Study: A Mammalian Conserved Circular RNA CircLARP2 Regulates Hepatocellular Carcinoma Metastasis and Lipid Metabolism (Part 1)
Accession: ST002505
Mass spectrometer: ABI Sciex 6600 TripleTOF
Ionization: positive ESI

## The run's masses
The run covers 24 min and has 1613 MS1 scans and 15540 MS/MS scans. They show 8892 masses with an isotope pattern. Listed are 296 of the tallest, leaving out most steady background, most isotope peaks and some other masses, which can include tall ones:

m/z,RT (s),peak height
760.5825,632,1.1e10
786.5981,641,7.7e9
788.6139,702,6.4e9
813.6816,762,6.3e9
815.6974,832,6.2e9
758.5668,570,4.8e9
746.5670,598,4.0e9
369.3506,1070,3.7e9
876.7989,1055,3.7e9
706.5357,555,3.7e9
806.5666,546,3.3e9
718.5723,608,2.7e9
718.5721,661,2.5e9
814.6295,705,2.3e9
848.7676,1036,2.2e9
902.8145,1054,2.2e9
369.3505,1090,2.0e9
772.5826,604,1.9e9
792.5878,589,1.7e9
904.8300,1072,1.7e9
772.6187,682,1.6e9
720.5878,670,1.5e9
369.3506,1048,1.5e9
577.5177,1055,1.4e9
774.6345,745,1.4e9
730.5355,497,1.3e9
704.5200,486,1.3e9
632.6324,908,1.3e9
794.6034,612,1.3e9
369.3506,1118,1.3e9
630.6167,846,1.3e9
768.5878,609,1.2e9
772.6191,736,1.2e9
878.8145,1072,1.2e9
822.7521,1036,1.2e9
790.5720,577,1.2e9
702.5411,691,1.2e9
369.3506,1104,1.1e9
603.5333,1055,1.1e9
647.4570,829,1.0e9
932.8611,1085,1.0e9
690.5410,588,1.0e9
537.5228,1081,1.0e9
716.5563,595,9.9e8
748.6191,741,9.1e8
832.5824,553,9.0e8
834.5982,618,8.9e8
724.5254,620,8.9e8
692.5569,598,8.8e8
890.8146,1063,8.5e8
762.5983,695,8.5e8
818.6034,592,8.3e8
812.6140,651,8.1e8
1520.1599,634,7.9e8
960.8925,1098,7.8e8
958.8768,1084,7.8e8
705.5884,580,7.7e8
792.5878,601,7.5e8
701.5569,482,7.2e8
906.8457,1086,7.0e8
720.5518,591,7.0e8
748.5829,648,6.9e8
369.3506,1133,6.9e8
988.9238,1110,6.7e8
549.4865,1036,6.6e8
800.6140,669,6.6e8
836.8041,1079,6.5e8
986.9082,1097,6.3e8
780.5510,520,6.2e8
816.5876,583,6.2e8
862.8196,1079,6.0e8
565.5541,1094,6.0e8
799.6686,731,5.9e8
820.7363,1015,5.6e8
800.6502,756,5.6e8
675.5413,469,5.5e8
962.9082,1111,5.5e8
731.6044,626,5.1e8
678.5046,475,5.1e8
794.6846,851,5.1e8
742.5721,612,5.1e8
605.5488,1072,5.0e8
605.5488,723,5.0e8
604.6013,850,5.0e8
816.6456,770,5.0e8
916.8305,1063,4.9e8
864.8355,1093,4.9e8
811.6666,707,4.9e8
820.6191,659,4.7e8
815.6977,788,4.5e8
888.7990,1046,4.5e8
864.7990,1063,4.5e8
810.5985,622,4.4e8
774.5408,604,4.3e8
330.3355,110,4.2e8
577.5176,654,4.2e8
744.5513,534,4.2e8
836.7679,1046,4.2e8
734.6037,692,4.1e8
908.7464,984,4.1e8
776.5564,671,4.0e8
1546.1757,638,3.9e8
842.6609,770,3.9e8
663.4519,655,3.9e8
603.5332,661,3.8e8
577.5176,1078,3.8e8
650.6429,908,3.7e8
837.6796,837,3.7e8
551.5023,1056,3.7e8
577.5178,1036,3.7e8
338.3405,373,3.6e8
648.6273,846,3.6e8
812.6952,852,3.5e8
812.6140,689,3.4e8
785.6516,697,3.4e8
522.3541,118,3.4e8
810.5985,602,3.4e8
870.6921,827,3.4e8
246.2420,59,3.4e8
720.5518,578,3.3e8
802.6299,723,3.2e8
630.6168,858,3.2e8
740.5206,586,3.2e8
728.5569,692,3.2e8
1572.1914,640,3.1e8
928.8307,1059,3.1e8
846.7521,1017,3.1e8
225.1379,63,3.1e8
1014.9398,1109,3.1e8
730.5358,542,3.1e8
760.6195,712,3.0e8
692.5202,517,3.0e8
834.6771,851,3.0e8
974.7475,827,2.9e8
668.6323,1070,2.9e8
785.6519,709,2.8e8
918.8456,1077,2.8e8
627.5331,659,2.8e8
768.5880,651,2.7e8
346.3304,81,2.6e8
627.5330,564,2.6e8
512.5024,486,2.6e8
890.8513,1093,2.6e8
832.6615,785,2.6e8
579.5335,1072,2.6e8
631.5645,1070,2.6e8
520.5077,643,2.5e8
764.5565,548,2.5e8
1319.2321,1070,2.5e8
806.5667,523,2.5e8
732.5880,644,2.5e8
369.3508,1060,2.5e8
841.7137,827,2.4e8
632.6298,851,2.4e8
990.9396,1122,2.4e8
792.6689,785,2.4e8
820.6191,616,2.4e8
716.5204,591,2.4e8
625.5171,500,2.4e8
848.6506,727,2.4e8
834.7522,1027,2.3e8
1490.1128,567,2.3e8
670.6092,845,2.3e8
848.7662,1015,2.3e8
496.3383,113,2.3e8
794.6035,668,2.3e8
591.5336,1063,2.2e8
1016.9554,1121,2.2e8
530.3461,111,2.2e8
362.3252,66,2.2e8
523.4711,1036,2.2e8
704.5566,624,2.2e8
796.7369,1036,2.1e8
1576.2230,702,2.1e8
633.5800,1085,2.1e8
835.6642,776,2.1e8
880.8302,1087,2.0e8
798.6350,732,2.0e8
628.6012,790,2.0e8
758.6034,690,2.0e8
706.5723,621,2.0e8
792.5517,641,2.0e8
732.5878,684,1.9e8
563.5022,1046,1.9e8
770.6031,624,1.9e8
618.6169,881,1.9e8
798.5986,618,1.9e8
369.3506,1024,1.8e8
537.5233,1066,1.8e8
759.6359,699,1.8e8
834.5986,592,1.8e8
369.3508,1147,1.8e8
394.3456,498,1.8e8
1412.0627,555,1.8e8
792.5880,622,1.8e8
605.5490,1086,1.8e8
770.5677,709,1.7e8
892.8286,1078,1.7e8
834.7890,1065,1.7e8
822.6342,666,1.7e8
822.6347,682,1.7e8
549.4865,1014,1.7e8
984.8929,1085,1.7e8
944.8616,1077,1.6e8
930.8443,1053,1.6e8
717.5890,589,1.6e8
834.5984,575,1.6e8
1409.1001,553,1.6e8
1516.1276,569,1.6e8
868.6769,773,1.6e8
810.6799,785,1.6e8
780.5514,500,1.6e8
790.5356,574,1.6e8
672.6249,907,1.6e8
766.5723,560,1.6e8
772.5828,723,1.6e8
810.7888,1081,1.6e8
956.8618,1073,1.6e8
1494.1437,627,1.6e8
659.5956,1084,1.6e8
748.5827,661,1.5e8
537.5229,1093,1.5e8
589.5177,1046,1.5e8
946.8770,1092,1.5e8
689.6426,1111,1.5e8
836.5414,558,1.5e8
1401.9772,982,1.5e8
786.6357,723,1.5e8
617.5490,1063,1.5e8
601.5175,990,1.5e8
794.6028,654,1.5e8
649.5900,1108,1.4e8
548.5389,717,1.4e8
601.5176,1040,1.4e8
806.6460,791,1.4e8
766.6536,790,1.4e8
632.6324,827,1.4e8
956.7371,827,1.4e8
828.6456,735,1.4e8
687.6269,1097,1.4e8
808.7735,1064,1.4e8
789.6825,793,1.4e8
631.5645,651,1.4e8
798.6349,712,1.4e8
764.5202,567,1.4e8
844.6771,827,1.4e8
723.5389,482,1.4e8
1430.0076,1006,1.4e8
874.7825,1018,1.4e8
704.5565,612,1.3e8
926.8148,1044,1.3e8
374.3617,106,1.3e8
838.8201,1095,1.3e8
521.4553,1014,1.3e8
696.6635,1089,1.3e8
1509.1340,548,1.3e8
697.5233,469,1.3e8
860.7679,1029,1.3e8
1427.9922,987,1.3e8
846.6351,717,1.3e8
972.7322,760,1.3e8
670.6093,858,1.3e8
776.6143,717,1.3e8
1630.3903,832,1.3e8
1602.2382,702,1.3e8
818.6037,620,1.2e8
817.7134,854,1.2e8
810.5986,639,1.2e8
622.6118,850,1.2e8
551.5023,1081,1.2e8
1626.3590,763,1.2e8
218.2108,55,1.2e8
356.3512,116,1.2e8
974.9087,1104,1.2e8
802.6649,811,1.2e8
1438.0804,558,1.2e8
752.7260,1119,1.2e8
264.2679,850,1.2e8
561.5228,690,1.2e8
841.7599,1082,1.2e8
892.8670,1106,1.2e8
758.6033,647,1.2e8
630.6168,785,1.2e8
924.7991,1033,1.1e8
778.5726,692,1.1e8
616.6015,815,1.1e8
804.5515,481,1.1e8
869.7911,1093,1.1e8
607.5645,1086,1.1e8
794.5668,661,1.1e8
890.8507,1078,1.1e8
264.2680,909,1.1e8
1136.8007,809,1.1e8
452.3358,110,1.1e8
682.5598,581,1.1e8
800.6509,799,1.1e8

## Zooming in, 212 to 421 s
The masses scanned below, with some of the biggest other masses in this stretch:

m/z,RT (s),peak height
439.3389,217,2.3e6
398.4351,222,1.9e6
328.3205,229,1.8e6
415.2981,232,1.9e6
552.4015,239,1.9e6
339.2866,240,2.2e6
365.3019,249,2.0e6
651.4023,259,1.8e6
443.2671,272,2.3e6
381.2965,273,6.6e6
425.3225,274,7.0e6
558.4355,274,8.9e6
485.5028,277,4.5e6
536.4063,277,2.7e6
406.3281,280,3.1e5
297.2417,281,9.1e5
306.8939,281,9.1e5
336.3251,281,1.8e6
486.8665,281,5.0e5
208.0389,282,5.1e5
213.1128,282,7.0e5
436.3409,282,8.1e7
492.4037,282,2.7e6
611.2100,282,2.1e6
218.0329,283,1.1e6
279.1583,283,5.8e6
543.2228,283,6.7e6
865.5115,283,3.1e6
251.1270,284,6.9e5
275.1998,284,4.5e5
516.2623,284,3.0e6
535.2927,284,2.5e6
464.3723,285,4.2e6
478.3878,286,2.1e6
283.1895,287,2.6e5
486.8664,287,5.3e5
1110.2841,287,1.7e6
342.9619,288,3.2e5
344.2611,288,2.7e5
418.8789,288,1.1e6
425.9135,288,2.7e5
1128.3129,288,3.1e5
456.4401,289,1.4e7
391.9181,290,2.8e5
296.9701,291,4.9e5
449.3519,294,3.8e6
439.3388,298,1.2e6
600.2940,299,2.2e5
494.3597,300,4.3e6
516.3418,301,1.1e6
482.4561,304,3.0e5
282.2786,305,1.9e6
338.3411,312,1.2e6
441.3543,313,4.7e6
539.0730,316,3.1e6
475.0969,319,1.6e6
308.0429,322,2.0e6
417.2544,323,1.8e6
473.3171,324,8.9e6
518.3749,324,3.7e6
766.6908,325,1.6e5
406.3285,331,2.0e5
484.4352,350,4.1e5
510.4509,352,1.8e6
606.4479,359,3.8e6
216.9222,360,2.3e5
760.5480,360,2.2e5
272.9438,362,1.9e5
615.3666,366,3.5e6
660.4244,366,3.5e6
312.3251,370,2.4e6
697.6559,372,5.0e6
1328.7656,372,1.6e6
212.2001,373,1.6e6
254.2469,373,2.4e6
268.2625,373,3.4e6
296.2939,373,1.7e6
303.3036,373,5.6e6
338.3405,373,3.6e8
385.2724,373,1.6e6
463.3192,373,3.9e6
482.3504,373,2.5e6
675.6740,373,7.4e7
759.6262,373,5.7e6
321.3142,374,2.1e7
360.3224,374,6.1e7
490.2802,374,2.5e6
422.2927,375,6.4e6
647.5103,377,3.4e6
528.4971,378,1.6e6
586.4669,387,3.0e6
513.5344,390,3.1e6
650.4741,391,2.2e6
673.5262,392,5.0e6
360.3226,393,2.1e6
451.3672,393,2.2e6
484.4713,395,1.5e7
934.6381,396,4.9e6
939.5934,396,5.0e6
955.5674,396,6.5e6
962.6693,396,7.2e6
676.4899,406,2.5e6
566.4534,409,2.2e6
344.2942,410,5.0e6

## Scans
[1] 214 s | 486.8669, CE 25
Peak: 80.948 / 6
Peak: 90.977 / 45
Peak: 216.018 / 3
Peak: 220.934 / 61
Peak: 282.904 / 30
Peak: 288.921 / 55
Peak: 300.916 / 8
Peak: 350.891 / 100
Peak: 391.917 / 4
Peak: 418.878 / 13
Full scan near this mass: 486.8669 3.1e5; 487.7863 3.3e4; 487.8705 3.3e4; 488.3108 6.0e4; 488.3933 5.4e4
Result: Reads as inorganic or metal-containing ion. (p = 0.80)

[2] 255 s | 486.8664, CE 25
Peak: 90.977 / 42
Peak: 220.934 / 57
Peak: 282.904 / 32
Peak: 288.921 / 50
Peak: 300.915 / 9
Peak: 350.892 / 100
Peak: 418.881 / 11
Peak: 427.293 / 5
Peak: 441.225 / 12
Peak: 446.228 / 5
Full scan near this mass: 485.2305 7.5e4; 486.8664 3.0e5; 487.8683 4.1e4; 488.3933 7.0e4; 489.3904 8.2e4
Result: Reads as inorganic or metal-containing ion. (p = 0.80)

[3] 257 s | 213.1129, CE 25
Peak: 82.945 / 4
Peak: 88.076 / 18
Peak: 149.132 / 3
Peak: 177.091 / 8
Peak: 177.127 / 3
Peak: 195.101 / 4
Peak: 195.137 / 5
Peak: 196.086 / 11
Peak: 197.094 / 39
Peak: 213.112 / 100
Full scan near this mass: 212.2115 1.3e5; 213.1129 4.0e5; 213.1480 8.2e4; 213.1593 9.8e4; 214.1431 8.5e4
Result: Ion C12H13N4+, likely [M+H]+ of C12H12N4; structure open. (p = 0.85).
Structure candidates for C12H12N4 [M+H]+, most likely first: carbazole-3,6,9-triamine, Nc1ccc2c(c1)c1cc(N)ccc1n2N, p=13%; carbazole-2,7,9-triamine, Nc1ccc2c3ccc(N)cc3n(N)c2c1, p=10%; 5,10-dihydrophenazine-2,8-diamine, Nc1ccc2c(c1)Nc1cc(N)ccc1N2, p=5%; biphenylene-2,3,6,7-tetramine, Nc1cc2c(cc1N)-c1cc(N)c(N)cc1-2, p=5%; not listed, p=67%
Peaks: 196.086 = C12H10N3+ loss of NH3; 197.094 = C12H11N3+•; 213.112 = precursor

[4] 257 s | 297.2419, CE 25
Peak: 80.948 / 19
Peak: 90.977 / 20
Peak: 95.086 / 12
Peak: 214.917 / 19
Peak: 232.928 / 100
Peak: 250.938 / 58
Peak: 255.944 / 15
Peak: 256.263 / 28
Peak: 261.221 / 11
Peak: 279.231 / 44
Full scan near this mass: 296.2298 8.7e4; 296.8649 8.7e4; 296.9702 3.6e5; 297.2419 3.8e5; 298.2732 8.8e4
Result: Ion formula probably C18H33O3+. Another ion of the same compound would help confirm this. Much of the strong signal is not assigned to this ion. The spectrum may be mixed.

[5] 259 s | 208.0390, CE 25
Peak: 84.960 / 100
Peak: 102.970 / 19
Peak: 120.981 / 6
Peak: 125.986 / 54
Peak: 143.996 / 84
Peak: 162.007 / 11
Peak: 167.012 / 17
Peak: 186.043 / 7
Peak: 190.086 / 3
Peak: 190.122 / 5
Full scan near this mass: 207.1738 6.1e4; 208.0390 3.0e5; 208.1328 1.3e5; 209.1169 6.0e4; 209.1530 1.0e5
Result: Likely calcium adduct ion: CaC7H10N3O2+. (p = 0.80)

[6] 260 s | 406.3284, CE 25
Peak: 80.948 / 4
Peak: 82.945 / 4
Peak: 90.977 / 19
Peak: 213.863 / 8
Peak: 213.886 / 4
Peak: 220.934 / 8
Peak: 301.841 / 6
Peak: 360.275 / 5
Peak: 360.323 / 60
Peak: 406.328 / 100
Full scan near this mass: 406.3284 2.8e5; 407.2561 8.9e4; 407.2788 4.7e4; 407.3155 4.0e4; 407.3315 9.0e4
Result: Composition C23H45NNaO3+; not identified further. Another ion of the same compound would help confirm this. (p = 0.93).
Peaks: 360.323 = C22H43NNaO+ loss of CH2O2; 406.328 = precursor

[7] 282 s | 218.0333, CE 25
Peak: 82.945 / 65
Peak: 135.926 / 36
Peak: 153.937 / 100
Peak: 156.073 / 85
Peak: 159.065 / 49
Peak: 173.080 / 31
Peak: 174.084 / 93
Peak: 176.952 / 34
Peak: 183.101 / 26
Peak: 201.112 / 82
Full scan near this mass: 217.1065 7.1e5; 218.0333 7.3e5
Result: No annotation.

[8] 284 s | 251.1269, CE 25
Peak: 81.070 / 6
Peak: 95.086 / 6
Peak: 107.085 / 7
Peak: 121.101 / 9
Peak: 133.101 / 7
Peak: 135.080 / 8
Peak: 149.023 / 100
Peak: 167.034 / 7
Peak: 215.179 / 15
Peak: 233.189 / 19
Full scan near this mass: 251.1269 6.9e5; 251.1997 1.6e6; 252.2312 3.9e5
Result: Ion C14H19O4+, likely [M+H]+ of C14H18O4; structure open. (p = 0.99).
Structure candidates for C14H18O4 [M+H]+, most likely first: Diisopropyl phthalate, CC(C)OC(=O)c1ccccc1C(=O)OC(C)C, p=10%; Dipropyl phthalate, CCCOC(=O)c1ccccc1C(=O)OCCC, p=5%; Monohexyl Phthalate, CCCCCCOC(=O)c1ccccc1C(=O)O, p=3%; not listed, p=82%
Peaks: 81.070 = C6H9+; 95.086 = C7H11+; 107.085 = C8H11+; 121.101 = C9H13+; 133.101 = C10H13+; 135.080 = C9H11O+; 149.023 = C8H5O3+; 167.034 = C8H7O4+ loss of C6H12

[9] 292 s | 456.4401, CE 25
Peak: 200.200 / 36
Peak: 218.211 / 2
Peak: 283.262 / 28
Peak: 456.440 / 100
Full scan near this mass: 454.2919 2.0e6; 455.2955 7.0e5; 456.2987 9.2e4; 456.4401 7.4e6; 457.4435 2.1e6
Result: Ion C28H58NO3+; neutral C28H57NO3, RDBE 1; structure open.
Peaks: 200.200 = C12H26NO+; 218.211 = C12H28NO2+; 283.262 = C18H35O2+; 456.440 = precursor

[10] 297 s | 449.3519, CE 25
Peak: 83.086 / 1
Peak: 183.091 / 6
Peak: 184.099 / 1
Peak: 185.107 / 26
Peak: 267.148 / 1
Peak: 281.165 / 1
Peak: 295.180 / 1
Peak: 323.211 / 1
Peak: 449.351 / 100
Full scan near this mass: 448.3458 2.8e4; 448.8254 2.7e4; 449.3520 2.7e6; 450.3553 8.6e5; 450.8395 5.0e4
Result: Composition C30H45N2O+; not identified further. (p = 0.99). Class: Benzene and substituted derivatives.
Peaks: 183.091 = C12H11N2+; 185.107 = C12H13N2+; 295.180 = C19H23N2O+; 449.351 = precursor

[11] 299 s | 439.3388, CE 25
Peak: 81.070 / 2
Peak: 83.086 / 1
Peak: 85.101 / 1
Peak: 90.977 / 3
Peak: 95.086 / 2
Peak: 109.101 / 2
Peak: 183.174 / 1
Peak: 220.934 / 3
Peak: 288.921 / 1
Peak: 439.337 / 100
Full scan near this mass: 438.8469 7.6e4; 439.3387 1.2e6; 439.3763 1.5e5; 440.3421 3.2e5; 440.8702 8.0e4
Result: Fragments with one fitting formula: 109.101 C8H13+, 95.086 C7H11+, 85.101 C6H13+, 83.086 C6H11+, 81.070 C6H9+.

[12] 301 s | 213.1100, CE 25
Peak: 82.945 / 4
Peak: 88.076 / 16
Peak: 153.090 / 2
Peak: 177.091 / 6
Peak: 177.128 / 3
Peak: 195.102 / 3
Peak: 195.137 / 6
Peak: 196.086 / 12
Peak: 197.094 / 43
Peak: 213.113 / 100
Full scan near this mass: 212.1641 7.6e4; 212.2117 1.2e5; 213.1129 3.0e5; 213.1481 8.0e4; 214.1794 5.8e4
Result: Fragments with one fitting formula: 88.076 C4H10NO+.

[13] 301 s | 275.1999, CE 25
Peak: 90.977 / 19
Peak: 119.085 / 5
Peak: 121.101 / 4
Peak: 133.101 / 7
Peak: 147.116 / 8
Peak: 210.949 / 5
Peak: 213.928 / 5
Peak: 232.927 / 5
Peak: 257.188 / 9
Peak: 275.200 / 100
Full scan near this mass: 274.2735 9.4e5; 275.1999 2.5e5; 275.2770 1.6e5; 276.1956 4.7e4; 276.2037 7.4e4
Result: Composition C18H27O2+; not identified further. (p = 1.00).
Peaks: 119.085 = C9H11+; 121.101 = C9H13+; 133.101 = C10H13+; 147.116 = C11H15+; 275.200 = precursor

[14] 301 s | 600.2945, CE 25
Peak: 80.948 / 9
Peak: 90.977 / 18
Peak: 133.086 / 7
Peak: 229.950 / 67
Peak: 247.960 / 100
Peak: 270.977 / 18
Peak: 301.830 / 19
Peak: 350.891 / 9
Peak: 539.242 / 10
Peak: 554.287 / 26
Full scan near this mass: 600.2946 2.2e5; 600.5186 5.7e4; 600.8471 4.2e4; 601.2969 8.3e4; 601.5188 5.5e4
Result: Fragments with one fitting formula: 133.086 C6H13O3+.

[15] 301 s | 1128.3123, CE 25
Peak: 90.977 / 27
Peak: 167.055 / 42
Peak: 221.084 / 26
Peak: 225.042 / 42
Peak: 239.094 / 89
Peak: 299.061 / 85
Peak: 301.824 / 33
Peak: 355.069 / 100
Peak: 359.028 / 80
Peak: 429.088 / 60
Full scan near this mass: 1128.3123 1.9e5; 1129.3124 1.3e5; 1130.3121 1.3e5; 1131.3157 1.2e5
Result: Reads as siloxane background ion. (p = 0.95)

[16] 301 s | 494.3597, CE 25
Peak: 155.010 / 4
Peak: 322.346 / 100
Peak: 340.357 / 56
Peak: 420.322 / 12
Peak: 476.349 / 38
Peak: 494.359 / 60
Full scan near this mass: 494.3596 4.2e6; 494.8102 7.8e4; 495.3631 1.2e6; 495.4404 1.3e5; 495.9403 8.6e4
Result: [M+H]+ of LPE O-20:1, C25H52NO6P. (p = 0.91).
Peaks: 155.010 = C3H8O5P+; 322.346 = C22H44N+; 340.357 = C22H46NO+; 476.349 = C25H51NO5P+ loss of H2O; 494.359 = precursor

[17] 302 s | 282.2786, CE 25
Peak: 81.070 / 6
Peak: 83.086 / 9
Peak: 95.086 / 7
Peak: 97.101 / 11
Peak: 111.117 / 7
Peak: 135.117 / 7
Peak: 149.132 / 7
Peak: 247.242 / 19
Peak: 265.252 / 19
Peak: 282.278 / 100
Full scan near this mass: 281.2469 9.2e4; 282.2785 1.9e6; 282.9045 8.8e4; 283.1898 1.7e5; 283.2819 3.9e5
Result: Composition C18H36NO+; not identified further. (p = 0.99). Class: Fatty Acyls.
Peaks: 81.070 = C6H9+; 83.086 = C6H11+; 95.086 = C7H11+; 97.101 = C7H13+; 111.117 = C8H15+; 135.117 = C10H15+; 149.132 = C11H17+; 247.242 = C18H31+ loss of H2O + NH3; 265.252 = C18H33O+ loss of NH3; 282.278 = precursor

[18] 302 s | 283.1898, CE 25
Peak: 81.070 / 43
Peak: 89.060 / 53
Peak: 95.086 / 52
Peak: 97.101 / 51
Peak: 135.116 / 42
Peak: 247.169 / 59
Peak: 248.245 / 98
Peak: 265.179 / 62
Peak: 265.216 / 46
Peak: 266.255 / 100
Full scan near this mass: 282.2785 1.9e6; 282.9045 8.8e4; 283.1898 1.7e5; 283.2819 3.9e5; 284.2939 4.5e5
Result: Ion formula probably C16H27O4+. (p = 0.69) The spectrum may be mixed.
Peaks: 81.070 = C6H9+; 95.086 = C7H11+; 97.101 = C7H13+; 135.116 = C10H15+; 247.169 = C16H23O2+ loss of 2 H2O; 265.179 = C16H25O3+ loss of H2O

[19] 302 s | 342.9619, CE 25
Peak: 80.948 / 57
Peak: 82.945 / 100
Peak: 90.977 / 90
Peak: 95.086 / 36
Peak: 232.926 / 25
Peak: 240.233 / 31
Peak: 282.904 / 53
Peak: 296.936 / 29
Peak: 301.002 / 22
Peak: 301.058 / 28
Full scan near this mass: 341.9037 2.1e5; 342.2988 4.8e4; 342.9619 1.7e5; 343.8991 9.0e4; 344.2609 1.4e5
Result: Reads as inorganic or metal-containing ion. (p = 0.80)

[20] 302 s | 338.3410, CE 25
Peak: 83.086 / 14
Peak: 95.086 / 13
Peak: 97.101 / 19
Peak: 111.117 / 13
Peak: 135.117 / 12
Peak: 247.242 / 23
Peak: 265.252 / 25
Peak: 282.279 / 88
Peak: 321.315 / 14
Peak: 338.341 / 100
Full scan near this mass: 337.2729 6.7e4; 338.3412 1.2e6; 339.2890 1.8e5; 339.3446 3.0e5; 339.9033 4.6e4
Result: Composition C22H44NO+; not identified further. (p = 0.95).
Peaks: 83.086 = C6H11+; 95.086 = C7H11+; 97.101 = C7H13+; 111.117 = C8H15+; 135.117 = C10H15+; 265.252 = C18H33O+ loss of C4H11N; 282.279 = C18H36NO+ loss of C4H8; 321.315 = C22H41O+ loss of NH3; 338.341 = precursor

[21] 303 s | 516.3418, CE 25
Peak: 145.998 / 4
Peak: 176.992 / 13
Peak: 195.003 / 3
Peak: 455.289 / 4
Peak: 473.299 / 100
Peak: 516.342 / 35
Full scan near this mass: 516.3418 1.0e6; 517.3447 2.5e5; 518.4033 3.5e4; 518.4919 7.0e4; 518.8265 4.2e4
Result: Appears at about the same time as scan 16, and together they fit one molecule, C25H52NO6P, as [M+H]+ there and [M+Na]+ here. Likely the lipid LPE O-20:1 (C25H52NO6P, [M+Na]+). (p = 0.74).
Peaks: 176.992 = C3H7NaO5P+; 473.299 = C23H47NaO6P+ loss of C2H5N; 516.342 = precursor

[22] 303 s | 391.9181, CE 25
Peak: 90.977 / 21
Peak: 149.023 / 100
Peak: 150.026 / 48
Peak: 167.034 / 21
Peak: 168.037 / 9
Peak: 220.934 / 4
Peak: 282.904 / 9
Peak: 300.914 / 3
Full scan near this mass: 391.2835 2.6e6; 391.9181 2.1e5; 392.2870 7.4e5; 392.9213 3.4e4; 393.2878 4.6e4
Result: Reads as inorganic or metal-containing ion. A better scan would help confirm this. (p = 0.78) The spectrum may be mixed.

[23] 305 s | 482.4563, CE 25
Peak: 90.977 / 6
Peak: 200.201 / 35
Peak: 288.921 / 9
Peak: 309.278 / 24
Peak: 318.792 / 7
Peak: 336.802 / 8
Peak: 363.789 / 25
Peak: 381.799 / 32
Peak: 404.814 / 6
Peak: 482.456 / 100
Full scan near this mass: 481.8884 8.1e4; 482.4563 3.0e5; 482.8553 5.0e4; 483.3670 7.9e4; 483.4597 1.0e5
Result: Not annotated.

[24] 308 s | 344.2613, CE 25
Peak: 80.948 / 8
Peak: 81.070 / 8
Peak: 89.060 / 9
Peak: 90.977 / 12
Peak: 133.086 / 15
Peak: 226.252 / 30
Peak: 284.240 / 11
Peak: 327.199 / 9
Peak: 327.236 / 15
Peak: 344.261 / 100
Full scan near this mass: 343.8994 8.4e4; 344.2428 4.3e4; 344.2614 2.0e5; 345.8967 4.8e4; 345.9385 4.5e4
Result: Precursor loses NH3 to 327.236, C2H4O2 to 284.240. Fragments with one fitting formula: 133.086 C6H13O3+, 89.060 C4H9O2+, 81.070 C6H9+.

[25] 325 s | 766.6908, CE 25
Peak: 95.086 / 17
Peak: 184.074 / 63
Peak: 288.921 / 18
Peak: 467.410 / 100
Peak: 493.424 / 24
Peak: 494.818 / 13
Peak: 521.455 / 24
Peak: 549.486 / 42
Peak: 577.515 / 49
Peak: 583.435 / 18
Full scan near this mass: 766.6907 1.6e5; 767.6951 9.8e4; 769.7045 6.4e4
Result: Lipid: TG 44:1 (C47H88O6, [M+NH4]+).
Peaks: 95.086 = C7H11+; 467.410 = C29H55O4+; 521.455 = C33H61O4+

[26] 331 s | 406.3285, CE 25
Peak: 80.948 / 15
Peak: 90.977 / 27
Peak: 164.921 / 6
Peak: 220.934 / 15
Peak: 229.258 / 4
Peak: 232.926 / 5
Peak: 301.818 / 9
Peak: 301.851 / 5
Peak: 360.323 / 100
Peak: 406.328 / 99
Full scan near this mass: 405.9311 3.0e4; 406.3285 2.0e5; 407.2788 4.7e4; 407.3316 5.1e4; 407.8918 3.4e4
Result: Ion formula probably C23H45NNaO3+. Another ion of the same compound would help confirm this. (p = 0.89).
Peaks: 360.323 = C22H43NNaO+ loss of CH2O2; 406.328 = precursor

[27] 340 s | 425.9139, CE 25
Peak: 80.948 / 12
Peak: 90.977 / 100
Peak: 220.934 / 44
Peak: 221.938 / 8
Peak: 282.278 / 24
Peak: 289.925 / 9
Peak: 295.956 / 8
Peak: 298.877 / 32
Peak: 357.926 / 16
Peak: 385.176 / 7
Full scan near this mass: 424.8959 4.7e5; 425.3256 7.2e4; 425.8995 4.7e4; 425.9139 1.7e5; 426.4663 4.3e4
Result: Reads as inorganic or metal-containing ion. (p = 0.80)

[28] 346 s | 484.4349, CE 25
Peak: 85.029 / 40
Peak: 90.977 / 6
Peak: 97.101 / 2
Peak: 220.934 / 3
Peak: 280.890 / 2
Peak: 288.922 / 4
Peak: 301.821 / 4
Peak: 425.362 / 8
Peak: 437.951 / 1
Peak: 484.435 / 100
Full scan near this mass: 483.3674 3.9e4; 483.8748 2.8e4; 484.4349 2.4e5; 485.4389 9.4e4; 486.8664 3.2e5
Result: Composition C29H58NO4+; not identified further. (p = 0.99). Class: Fatty Acyls.
Peaks: 85.029 = C4H5O2+; 97.101 = C7H13+; 425.362 = C26H49O4+ loss of C3H9N; 484.435 = precursor

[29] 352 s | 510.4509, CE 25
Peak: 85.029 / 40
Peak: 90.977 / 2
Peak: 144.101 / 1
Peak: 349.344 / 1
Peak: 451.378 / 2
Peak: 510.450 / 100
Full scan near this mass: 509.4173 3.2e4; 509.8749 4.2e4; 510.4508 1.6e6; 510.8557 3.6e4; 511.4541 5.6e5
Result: acylcarnitine; CAR 24:1; C31H59NO4; [M+H]+.
Peaks: 85.029 = C4H5O2+; 451.378 = C28H51O4+ loss of C3H9N; 510.450 = precursor

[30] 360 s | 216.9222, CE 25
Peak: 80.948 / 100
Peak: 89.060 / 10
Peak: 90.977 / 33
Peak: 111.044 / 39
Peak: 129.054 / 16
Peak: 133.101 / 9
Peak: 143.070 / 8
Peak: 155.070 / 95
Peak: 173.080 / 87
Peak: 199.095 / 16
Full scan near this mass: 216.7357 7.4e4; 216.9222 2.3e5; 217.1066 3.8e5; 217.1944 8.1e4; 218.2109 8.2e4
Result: Likely salt cluster ion: C2H2O4ClNa4+. (p = 0.97) The spectrum may be mixed.

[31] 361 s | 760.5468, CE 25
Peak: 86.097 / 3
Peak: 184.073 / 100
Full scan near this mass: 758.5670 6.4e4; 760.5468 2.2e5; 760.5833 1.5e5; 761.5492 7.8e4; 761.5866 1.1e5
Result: Ion C41H79NO9P+, likely [M+H]+ of C41H78NO9P; structure open. (p = 1.00). Class: Glycerophospholipids.
Peaks: 184.073 = C5H15NO4P+

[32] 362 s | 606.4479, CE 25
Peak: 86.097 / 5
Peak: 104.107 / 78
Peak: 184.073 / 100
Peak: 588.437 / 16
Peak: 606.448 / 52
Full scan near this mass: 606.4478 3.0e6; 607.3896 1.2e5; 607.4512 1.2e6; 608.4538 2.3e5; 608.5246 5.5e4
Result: lysophosphatidylcholine; LPC 24:1; C32H64NO7P; [M+H]+.
Peaks: 86.097 = C5H12N+; 104.107 = C5H14NO+; 184.073 = C5H15NO4P+; 588.437 = C32H63NO6P+ loss of H2O; 606.448 = precursor

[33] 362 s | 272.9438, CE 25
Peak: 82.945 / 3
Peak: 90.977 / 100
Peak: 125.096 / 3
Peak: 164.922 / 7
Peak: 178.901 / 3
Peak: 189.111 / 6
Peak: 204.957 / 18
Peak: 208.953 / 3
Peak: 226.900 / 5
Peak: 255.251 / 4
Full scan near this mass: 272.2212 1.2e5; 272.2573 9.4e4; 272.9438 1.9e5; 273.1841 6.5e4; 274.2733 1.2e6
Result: Reads as inorganic or metal-containing ion. (p = 0.80)

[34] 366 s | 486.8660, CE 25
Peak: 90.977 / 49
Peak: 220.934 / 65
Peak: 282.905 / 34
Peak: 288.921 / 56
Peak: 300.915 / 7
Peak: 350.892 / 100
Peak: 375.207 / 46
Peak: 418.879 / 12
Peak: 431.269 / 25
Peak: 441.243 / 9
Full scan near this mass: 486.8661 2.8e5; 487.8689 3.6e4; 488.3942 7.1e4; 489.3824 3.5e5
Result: Reads as inorganic or metal-containing ion. (p = 0.80)

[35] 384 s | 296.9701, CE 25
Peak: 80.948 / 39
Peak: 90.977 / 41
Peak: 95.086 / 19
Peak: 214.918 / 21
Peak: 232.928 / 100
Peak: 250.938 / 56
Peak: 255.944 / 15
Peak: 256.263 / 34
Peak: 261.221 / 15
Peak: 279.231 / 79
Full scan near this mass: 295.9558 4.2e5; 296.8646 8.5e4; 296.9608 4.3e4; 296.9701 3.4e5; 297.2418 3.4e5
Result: Fragments with one fitting formula: 95.086 C7H11+. The spectrum may be mixed.

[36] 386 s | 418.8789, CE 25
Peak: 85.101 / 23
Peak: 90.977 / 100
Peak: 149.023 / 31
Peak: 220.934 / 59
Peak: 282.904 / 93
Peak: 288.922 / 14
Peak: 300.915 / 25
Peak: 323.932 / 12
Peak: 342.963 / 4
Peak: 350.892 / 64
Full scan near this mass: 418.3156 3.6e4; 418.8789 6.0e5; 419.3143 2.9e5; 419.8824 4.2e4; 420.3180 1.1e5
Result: Reads as inorganic or metal-containing ion. (p = 0.80)

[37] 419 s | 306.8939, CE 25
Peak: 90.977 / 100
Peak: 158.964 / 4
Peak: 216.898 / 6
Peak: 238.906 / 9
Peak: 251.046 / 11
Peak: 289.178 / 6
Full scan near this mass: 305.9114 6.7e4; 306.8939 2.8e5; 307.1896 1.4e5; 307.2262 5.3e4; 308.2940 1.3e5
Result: Reads as inorganic or metal-containing ion. (p = 0.80)

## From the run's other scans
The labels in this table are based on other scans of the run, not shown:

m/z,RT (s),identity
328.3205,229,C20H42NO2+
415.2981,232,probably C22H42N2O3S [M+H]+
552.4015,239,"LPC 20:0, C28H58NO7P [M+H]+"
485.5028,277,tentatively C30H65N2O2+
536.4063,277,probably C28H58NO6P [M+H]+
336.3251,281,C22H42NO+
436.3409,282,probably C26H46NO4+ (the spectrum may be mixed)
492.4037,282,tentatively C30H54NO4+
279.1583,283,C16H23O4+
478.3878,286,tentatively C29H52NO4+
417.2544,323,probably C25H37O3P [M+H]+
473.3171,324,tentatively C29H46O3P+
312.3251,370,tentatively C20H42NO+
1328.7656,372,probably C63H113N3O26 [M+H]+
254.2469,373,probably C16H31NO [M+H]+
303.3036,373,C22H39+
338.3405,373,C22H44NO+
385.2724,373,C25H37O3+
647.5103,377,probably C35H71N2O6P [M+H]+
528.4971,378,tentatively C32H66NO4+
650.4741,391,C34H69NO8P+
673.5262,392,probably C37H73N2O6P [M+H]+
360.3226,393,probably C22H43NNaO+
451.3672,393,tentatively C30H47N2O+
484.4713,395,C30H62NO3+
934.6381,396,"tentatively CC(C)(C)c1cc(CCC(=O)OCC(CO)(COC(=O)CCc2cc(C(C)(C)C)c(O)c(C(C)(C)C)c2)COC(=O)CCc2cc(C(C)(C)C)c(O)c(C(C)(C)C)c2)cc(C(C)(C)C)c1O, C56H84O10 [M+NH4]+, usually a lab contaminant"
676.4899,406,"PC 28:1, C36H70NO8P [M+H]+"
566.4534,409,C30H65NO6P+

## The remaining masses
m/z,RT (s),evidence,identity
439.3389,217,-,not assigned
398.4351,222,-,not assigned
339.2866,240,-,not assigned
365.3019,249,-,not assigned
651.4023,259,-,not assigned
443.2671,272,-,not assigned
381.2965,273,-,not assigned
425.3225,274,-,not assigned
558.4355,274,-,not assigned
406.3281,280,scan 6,probably C23H45NNaO3+
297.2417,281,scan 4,tentatively C18H33O3+ (the spectrum may be mixed)
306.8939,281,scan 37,probably an inorganic or metal-containing ion
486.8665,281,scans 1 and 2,probably an inorganic or metal-containing ion
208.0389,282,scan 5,probably a calcium adduct ion
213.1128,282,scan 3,probably C12H12N4 [M+H]+
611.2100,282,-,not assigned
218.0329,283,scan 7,not assigned
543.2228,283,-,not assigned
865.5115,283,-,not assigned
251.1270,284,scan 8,probably C14H18O4 [M+H]+
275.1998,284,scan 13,C18H27O2+
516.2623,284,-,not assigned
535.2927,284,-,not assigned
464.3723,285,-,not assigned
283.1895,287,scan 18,tentatively C16H27O4+ (the spectrum may be mixed)
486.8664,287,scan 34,probably an inorganic or metal-containing ion
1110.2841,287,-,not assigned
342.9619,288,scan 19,probably an inorganic or metal-containing ion
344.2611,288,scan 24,not assigned
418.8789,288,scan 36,probably an inorganic or metal-containing ion
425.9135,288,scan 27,probably an inorganic or metal-containing ion
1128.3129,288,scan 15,probably a siloxane background ion
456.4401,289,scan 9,C28H58NO3+
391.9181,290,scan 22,probably an inorganic or metal-containing ion
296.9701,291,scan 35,not assigned
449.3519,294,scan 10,C30H45N2O+
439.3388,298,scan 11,not assigned
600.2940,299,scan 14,not assigned
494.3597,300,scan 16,"LPE O-20:1, C25H52NO6P [M+H]+"
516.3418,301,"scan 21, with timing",probably [M+Na]+ of the molecule that gives 494.3597 (LPE O-20:1)
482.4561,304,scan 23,not assigned
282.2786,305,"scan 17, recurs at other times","C18H36NO+ (perhaps background, or a peak's tail)"
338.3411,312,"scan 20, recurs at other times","C22H44NO+ (perhaps background, or a peak's tail)"
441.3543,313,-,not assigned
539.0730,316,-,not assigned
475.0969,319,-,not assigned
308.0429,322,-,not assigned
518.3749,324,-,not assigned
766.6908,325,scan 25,"TG 44:1, C47H88O6 [M+NH4]+"
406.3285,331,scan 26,tentatively C23H45NNaO3+
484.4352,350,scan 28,C29H58NO4+
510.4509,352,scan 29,"CAR 24:1, C31H59NO4 [M+H]+"
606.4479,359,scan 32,"LPC 24:1, C32H64NO7P [M+H]+"
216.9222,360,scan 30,probably a salt cluster ion
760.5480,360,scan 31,probably C41H78NO9P [M+H]+
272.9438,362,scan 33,probably an inorganic or metal-containing ion
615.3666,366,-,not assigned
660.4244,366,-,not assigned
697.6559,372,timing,probably [2M+Na]+ of the molecule that gives 338.3405 (C22H43NO)
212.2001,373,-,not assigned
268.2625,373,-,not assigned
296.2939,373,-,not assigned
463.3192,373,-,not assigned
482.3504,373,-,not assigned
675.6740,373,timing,probably [2M+H]+ of the molecule that gives 338.3405 (C22H43NO)
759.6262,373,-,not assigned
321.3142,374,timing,probably [M+H-NH3]+ of the molecule that gives 338.3405 (C22H43NO)
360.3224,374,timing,probably [M+Na]+ of the molecule that gives 338.3405 (C22H43NO)
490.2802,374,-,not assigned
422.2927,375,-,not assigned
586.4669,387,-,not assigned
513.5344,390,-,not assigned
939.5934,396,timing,"probably [M+Na]+ of the molecule that gives 934.6381 (C56H84O10), usually a lab contaminant"
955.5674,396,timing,"probably [M+K]+ of the molecule that gives 934.6381 (C56H84O10), usually a lab contaminant"
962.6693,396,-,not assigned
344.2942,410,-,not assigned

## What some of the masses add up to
- At 300 s, 2 masses probably come from one molecule, LPE O-20:1 (C25H52NO6P): 494.3597 [M+H]+ and 516.3418 [M+Na]+.
- At 373 s, 5 masses probably come from one molecule, C22H43NO: 338.3405 [M+H]+, 360.3224 [M+Na]+, 675.6740 [2M+H]+, 697.6559 [2M+Na]+ and 321.3142 [M+H-NH3]+.
- At 396 s, 3 masses probably come from one molecule, tentatively CC(C)(C)c1cc(CCC(=O)OCC(CO)(COC(=O)CCc2cc(C(C)(C)C)c(O)c(C(C)(C)C)c2)COC(=O)CCc2cc(C(C)(C)C)c(O)c(C(C)(C)C)c2)cc(C(C)(C)C)c1O (C56H84O10), usually a lab contaminant: 934.6381 [M+NH4]+, 939.5934 [M+Na]+ and 955.5674 [M+K]+.